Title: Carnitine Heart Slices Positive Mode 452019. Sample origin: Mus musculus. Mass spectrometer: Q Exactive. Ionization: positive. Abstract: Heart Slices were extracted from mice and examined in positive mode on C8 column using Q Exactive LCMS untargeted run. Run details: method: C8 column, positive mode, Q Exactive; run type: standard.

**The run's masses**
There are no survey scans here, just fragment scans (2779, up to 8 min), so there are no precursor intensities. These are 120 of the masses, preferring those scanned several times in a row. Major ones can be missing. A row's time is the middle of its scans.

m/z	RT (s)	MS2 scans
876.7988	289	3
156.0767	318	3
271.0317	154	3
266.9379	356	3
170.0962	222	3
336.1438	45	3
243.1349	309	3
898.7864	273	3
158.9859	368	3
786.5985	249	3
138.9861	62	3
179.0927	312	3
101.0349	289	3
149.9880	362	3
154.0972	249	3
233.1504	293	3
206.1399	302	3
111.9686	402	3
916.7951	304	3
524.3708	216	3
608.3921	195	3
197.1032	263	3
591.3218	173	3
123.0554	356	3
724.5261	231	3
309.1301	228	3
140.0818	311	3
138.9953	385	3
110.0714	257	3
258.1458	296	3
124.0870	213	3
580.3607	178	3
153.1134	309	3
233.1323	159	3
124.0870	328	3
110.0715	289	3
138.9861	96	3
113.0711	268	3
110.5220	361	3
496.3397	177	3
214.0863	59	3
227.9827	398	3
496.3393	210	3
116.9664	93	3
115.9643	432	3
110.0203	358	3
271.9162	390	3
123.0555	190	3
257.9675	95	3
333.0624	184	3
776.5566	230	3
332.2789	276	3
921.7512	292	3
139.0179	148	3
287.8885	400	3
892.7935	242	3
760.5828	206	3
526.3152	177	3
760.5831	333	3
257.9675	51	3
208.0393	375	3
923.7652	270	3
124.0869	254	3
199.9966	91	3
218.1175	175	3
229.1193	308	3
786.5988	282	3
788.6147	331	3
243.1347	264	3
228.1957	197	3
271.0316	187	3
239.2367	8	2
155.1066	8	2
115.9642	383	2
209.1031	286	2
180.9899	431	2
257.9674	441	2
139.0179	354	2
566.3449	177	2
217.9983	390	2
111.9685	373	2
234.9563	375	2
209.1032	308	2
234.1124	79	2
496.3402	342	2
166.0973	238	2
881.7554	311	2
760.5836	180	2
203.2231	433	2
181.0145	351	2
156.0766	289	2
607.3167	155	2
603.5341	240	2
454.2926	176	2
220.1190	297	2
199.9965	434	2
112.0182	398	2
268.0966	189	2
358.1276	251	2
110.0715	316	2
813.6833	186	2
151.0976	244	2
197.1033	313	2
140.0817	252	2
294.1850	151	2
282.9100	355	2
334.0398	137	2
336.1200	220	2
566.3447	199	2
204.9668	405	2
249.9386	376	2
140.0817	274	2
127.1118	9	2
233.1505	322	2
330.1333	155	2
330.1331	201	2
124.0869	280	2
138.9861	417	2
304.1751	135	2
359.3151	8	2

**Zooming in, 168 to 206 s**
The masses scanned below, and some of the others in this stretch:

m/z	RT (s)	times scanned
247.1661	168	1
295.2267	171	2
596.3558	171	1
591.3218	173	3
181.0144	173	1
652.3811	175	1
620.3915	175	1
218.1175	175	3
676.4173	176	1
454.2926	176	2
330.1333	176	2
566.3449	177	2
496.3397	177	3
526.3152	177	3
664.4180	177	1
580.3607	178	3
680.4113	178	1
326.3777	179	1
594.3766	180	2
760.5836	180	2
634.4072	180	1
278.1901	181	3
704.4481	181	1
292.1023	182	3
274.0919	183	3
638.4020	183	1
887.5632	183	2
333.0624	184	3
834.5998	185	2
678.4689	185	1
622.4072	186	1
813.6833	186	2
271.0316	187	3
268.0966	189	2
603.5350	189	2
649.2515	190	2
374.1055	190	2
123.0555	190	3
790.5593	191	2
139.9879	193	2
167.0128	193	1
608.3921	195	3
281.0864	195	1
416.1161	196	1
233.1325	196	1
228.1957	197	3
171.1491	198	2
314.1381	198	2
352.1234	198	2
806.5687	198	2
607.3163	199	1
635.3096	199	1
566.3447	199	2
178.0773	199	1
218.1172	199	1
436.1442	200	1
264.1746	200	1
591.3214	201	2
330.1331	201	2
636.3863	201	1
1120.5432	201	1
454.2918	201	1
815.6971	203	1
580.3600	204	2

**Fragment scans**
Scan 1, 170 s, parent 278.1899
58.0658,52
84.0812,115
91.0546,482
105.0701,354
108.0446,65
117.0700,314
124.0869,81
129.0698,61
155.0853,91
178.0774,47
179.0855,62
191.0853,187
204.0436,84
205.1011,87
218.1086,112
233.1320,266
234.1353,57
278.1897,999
[M+H]+ of Amitriptyline (C20H23N); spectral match. CN(C)CCC=C1c2ccccc2CCc2ccccc21. Class: Dibenzocycloheptenes.
Peaks: 58.0658 C3H8N+ dimethyliminium; 84.0812 C5H10N+; 91.0546 C7H7+ benzyl/tropylium; 105.0701 C8H9+; 117.0700 C9H9+; 129.0698 C10H9+; 155.0853 C12H11+; 179.0855 C14H11+ (C6H13N lost); 191.0853 C15H11+ (C5H13N lost); 205.1011 C16H13+ (*C=C1c2ccccc2CCc2ccccc21); 218.1086 C17H14+•; 233.1320 C18H17+ (C2H7N lost); 278.1897 C20H24N+ (precursor)

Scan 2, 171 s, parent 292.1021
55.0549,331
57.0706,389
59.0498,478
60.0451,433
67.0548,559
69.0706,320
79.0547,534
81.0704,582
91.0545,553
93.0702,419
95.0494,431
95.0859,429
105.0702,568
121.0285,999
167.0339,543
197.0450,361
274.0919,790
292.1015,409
The ion is C11H18NO8+.
Peaks: 55.0549 C4H7+; 57.0706 C4H9+; 59.0498 C3H7O+; 60.0451 C2H6NO+; 67.0548 C5H7+; 69.0706 C5H9+; 79.0547 C6H7+; 81.0704 C6H9+; 91.0545 C7H7+; 93.0702 C7H9+; 95.0494 C6H7O+; 95.0859 C7H11+; 105.0702 C8H9+; 121.0285 C7H5O2+; 167.0339 C8H7O4+; 197.0450 C9H9O5+; 274.0919 C11H16NO7+ (H2O lost); 292.1015 C11H18NO8+ (precursor)

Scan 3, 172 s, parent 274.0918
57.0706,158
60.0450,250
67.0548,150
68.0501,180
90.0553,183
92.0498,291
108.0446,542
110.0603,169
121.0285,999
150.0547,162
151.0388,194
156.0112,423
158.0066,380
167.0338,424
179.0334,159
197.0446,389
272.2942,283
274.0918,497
Tentative composition C11H16NO7+.
Peaks: 57.0706 C4H9+; 60.0450 C2H6NO+; 67.0548 C5H7+; 68.0501 C4H6N+; 90.0553 C3H8NO2+; 92.0498 C6H6N+; 108.0446 C6H6NO+; 110.0603 C6H8NO+; 121.0285 C7H5O2+; 150.0547 C8H8NO2+; 151.0388 C8H7O3+; 167.0338 C8H7O4+; 179.0334 C9H7O4+; 197.0446 C9H9O5+ (C2H7NO2 lost); 274.0918 C11H16NO7+ (precursor)

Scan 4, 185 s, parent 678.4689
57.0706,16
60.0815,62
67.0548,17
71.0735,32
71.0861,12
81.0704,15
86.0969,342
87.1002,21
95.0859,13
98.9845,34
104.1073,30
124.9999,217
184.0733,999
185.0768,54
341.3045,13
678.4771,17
The ion is C35H69NO9P+. Likely class: Glycerophospholipids.
Peaks: 60.0815 C3H10N+; 86.0969 C5H12N+; 124.9999 C2H6O4P+; 184.0733 C5H15NO4P+; 678.4771 C35H69NO9P+ (precursor)

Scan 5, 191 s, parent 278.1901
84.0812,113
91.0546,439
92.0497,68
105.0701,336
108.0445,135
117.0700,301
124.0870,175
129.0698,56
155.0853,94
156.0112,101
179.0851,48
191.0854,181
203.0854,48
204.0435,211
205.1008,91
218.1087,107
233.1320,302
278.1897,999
The ion is C20H24N+. Likely class: Dibenzocycloheptenes.
Peaks: 84.0812 C5H10N+; 91.0546 C7H7+; 92.0497 C6H6N+; 105.0701 C8H9+; 117.0700 C9H9+; 129.0698 C10H9+; 155.0853 C12H11+; 179.0851 C14H11+ (C6H13N lost); 191.0854 C15H11+ (C5H13N lost); 205.1008 C16H13+ (C4H11N lost); 218.1087 C17H14+•; 278.1897 C20H24N+ (precursor)

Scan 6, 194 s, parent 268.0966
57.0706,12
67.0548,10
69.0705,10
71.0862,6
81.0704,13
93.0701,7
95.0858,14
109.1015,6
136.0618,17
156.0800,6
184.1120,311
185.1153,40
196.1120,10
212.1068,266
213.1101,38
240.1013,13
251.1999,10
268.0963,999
The ion is C16H14NO3+. Likely class: Coumarins and derivatives. Possibly formed in the source.
Peaks: 81.0704 C6H9+; 184.1120 C13H14N+ (C3O3 lost); 212.1068 C14H14NO+ (C2O2 lost); 268.0963 C16H14NO3+ (precursor)

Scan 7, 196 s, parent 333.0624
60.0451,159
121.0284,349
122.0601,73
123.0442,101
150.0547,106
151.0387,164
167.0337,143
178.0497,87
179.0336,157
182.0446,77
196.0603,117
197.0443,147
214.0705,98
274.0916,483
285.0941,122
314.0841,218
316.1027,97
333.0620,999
Small ions: 123.0442 C7H7O2+, 122.0601 C7H8NO+, 60.0451 C2H6NO+. Formula: undetermined. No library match.

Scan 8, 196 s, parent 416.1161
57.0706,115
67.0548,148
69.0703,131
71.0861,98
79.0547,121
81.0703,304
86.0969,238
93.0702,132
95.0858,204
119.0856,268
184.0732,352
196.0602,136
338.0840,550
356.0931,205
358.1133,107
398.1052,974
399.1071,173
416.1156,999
Ion C15H23NNaO11+; neutral C15H23NO11, RDBE 5; structure open.
Peaks: 57.0706 C4H9+; 67.0548 C5H7+; 69.0703 C5H9+; 71.0861 C5H11+; 79.0547 C6H7+; 81.0703 C6H9+; 86.0969 C5H12N+; 93.0702 C7H9+; 95.0858 C7H11+; 119.0856 C9H11+; 196.0602 C9H10NO4+; 398.1052 C15H21NNaO10+ (H2O lost); 416.1156 C15H23NNaO11+ (precursor)

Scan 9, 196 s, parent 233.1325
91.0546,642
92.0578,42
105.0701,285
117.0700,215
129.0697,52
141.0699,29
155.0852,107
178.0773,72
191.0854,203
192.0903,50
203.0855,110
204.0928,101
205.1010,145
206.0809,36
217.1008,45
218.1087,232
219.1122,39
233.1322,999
The ion is C18H17+.
Peaks: 91.0546 C7H7+; 105.0701 C8H9+; 117.0700 C9H9+; 129.0697 C10H9+; 141.0699 C11H9+ (C7H8 lost); 155.0852 C12H11+ (C6H6 lost); 178.0773 C14H10+•; 191.0854 C15H11+ (C3H6 lost); 203.0855 C16H11+ (C2H6 lost); 205.1010 C16H13+ (C2H4 lost); 217.1008 C17H13+ (CH4 lost); 218.1087 C17H14+•; 233.1322 C18H17+ (precursor)

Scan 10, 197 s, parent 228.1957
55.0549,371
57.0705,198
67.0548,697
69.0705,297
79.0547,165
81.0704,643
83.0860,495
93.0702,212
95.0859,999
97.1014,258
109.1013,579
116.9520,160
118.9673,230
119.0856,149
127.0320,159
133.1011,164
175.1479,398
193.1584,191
The ion is C13H26NO2+.
Peaks: 55.0549 C4H7+; 57.0705 C4H9+; 67.0548 C5H7+; 69.0705 C5H9+; 79.0547 C6H7+; 81.0704 C6H9+; 83.0860 C6H11+; 93.0702 C7H9+; 95.0859 C7H11+; 97.1014 C7H13+; 109.1013 C8H13+; 119.0856 C9H11+; 133.1011 C10H13+; 175.1479 C13H19+ (2 H2O + NH3 lost); 193.1584 C13H21O+ (H2O + NH3 lost)

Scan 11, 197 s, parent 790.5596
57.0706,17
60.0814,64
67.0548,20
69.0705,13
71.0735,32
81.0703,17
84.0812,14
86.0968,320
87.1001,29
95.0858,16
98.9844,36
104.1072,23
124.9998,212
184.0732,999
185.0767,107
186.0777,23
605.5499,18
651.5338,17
Tentatively the lipid PC 34:2;O2 (C42H80NO10P, [M+H]+).
Peaks: 60.0814 C3H10N+; 86.0968 C5H12N+; 124.9998 C2H6O4P+; 184.0732 C5H15NO4P+

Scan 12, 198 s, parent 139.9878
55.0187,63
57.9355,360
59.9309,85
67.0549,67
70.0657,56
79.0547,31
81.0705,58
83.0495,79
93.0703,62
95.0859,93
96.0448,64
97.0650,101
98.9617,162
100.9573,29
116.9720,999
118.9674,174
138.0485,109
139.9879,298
Likely inorganic or metal-containing ion.

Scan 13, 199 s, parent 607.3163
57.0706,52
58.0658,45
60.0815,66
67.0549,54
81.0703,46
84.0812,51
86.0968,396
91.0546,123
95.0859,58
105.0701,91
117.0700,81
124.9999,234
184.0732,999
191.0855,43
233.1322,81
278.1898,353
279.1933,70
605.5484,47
Small ions: 117.0700 C9H9+, 105.0701 C8H9+, 95.0859 C7H11+, 91.0546 C7H7+, 86.0968 C5H12N+, 84.0812 C5H10N+, 67.0549 C5H7+, 60.0815 C3H10N+, 57.0706 C4H9+. Formula: undetermined. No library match.

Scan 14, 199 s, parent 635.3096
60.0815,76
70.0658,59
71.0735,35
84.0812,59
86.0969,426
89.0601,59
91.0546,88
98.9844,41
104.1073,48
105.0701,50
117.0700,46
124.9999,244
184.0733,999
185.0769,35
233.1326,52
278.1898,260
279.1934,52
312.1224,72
Small ions: 105.0701 C8H9+, 91.0546 C7H7+, 89.0601 C4H9O2+, 86.0969 C5H12N+, 84.0812 C5H10N+, 70.0658 C4H8N+, 60.0815 C3H10N+. Formula: undetermined. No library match.

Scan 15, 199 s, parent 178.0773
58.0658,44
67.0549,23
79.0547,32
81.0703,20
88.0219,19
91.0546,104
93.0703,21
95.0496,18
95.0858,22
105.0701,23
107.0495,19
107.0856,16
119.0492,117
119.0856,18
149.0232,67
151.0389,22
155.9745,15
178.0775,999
Formula: undetermined. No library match.

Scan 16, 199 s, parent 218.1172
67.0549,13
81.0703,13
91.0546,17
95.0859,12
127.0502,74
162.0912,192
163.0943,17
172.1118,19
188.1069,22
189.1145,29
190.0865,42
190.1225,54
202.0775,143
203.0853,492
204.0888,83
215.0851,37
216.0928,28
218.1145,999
Precursor loses CO to 190.1225. Formula: undetermined. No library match.

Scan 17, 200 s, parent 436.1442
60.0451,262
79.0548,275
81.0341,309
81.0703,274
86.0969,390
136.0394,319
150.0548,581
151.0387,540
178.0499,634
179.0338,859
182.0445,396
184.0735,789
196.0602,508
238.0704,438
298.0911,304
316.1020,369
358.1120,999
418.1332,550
Small ions: 86.0969 C5H12N+, 81.0703 C6H9+, 81.0341 C5H5O+, 79.0548 C6H7+, 60.0451 C2H6NO+. Formula: undetermined. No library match.

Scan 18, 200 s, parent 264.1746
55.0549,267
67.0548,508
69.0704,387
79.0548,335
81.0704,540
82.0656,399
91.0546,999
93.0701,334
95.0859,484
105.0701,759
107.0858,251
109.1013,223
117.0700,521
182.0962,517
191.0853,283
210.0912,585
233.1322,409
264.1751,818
[M+H]+ of C19H21N; probably Nortriptyline, CNCCC=C1c2ccccc2CCc2ccccc21 or a near isomer.
Ranked candidates for C19H21N [M+H]+: Nortriptyline, CNCCC=C1c2ccccc2CCc2ccccc21 (0.21); CC=C1c2ccccc2CC(NC)Cc2ccccc21 (0.04); something else (0.75)
Peaks: 55.0549 C4H7+; 67.0548 C5H7+; 69.0704 C5H9+; 79.0548 C6H7+; 81.0704 C6H9+; 82.0656 C5H8N+; 91.0546 C7H7+; 93.0701 C7H9+; 95.0859 C7H11+; 105.0701 C8H9+; 107.0858 C8H11+; 109.1013 C8H13+; 117.0700 C9H9+; 182.0962 C13H12N+ (C6H10 lost); 191.0853 C15H11+ (C4H11N lost); 233.1322 C18H17+ (CH5N lost); 264.1751 C19H22N+ (precursor)

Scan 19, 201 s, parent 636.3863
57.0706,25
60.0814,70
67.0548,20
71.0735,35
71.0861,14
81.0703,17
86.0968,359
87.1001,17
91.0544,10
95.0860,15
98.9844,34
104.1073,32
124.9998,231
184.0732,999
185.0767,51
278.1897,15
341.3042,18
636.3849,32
Tentative composition C31H59NO10P+.
Peaks: 60.0814 C3H10N+; 86.0968 C5H12N+; 124.9998 C2H6O4P+; 184.0732 C5H15NO4P+; 636.3849 C31H59NO10P+ (precursor)

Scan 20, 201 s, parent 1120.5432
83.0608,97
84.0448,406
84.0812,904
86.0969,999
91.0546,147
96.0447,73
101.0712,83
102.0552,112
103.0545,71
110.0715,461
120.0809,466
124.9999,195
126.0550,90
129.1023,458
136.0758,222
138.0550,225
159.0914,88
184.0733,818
Small ions: 159.0914 C10H11N2+, 136.0758 C8H10NO+, 129.1023 C6H13N2O+, 126.0550 C6H8NO2+, 120.0809 C8H10N+, 110.0715 C5H8N3+, 103.0545 C8H7+, 102.0552 C4H8NO2+, 101.0712 C4H9N2O+, 96.0447 C5H6NO+, 91.0546 C7H7+, 86.0969 C5H12N+, 84.0812 C5H10N+, 84.0448 C4H6NO+, 83.0608 C4H7N2+. Formula: undetermined. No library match.

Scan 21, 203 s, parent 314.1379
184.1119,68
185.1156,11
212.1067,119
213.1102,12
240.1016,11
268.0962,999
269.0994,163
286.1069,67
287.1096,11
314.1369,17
Likely Coumarin 314, CCOC(=O)c1cc2cc3c4c(c2oc1=O)CCCN4CCC3 (C18H19NO4, [M+H]+).

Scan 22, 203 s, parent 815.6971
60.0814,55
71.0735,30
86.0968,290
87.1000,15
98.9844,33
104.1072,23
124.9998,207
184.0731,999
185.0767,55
sphingomyelin; SM 42:1;O2; C47H95N2O6P; [M+H]+.
Peaks: 60.0814 C3H10N+; 86.0968 C5H12N+; 124.9998 C2H6O4P+; 184.0731 C5H15NO4P+

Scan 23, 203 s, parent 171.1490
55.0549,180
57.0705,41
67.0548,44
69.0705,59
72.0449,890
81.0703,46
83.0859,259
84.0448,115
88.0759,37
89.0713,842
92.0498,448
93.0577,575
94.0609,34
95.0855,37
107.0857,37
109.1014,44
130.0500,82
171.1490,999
Likely formula C9H18N2O ([M+H]+, ion C9H19N2O+).
Ranked candidates for C9H18N2O [M+H]+: 3-Cyclohexyl-1,1-dimethylurea, CN(C)C(=O)NC1CCCCC1 (0.36); something else (0.64)
Peaks: 55.0549 C4H7+; 57.0705 C4H9+; 67.0548 C5H7+; 69.0705 C5H9+; 72.0449 C3H6NO+ (C6H13N lost); 81.0703 C6H9+ (C3H10N2O lost); 83.0859 C6H11+ (C3H8N2O lost); 84.0448 C4H6NO+ (C5H13N lost); 88.0759 C4H10NO+ (C5H9N lost); 89.0713 C3H9N2O+ (C6H10 lost); 92.0498 C6H6N+; 93.0577 C6H7N+•; 95.0855 C7H11+ (C2H8N2O lost); 107.0857 C8H11+; 109.1014 C8H13+ (CH6N2O lost); 171.1490 C9H19N2O+ (precursor)

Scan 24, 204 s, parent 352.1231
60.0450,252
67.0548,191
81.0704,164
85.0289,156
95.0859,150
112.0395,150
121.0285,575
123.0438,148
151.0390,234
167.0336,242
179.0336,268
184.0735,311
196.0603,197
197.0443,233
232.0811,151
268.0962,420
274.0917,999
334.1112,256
Small ions: 112.0395 C5H6NO2+, 95.0859 C7H11+, 85.0289 C4H5O2+, 81.0704 C6H9+, 67.0548 C5H7+, 60.0450 C2H6NO+. Formula: undetermined. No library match.

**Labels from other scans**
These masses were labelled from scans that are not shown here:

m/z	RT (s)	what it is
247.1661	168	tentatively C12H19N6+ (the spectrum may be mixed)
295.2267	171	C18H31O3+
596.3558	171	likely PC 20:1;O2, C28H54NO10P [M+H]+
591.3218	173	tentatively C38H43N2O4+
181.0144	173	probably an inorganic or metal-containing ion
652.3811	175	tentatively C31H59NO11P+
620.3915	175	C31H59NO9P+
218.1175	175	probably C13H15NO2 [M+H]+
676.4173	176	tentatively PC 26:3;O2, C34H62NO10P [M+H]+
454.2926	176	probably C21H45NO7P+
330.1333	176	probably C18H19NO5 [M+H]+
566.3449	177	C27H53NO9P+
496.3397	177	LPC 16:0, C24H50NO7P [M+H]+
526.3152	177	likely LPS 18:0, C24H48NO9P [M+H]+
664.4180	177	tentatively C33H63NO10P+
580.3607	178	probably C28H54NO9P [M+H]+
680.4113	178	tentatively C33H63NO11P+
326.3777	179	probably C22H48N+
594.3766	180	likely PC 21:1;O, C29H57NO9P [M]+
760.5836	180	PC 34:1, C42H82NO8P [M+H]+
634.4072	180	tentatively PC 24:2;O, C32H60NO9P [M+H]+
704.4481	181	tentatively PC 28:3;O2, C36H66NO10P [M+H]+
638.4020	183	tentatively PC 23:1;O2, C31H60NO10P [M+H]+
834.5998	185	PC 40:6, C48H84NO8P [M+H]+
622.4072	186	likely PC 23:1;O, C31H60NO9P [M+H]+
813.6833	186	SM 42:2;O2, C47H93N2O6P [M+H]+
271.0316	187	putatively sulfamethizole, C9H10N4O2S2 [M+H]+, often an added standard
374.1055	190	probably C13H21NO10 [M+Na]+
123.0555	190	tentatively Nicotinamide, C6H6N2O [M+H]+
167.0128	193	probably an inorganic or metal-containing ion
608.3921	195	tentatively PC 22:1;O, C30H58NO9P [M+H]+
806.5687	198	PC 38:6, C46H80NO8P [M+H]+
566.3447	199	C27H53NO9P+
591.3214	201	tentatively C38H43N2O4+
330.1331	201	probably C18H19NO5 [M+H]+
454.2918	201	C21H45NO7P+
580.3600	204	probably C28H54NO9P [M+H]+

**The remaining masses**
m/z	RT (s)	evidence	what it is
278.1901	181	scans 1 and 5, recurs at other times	putatively Amitriptyline, C20H23N [M+H]+ (perhaps background, or a peak's tail)
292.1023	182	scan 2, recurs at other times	C11H18NO8+ (perhaps background, or a peak's tail)
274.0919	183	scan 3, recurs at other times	tentatively C11H16NO7+ (perhaps background, or a peak's tail)
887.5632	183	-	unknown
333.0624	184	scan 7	unknown
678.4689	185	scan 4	C35H69NO9P+
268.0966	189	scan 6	C16H14NO3+
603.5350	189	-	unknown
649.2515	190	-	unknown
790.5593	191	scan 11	tentatively PC 34:2;O2, C42H80NO10P [M+H]+
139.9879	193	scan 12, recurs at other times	probably an inorganic or metal-containing ion (perhaps background, or a peak's tail)
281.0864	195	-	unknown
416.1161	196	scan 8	C15H23NNaO11+
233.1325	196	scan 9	C18H17+
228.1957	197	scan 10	C13H26NO2+
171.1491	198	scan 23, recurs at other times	probably C9H18N2O [M+H]+ (perhaps background, or a peak's tail)
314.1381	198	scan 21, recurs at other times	likely Coumarin 314, C18H19NO4 [M+H]+, usually a lab contaminant (perhaps background, or a peak's tail)
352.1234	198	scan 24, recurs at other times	unknown (perhaps background, or a peak's tail)
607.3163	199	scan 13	unknown
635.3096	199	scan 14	unknown
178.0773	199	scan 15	unknown
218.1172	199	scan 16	unknown
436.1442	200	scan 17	unknown
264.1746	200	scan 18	likely Nortriptyline or an isomer, C19H21N [M+H]+
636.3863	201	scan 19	tentatively C31H59NO10P+
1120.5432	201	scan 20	unknown
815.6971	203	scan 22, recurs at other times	SM 42:1;O2, C47H95N2O6P [M+H]+ (perhaps background, or a peak's tail)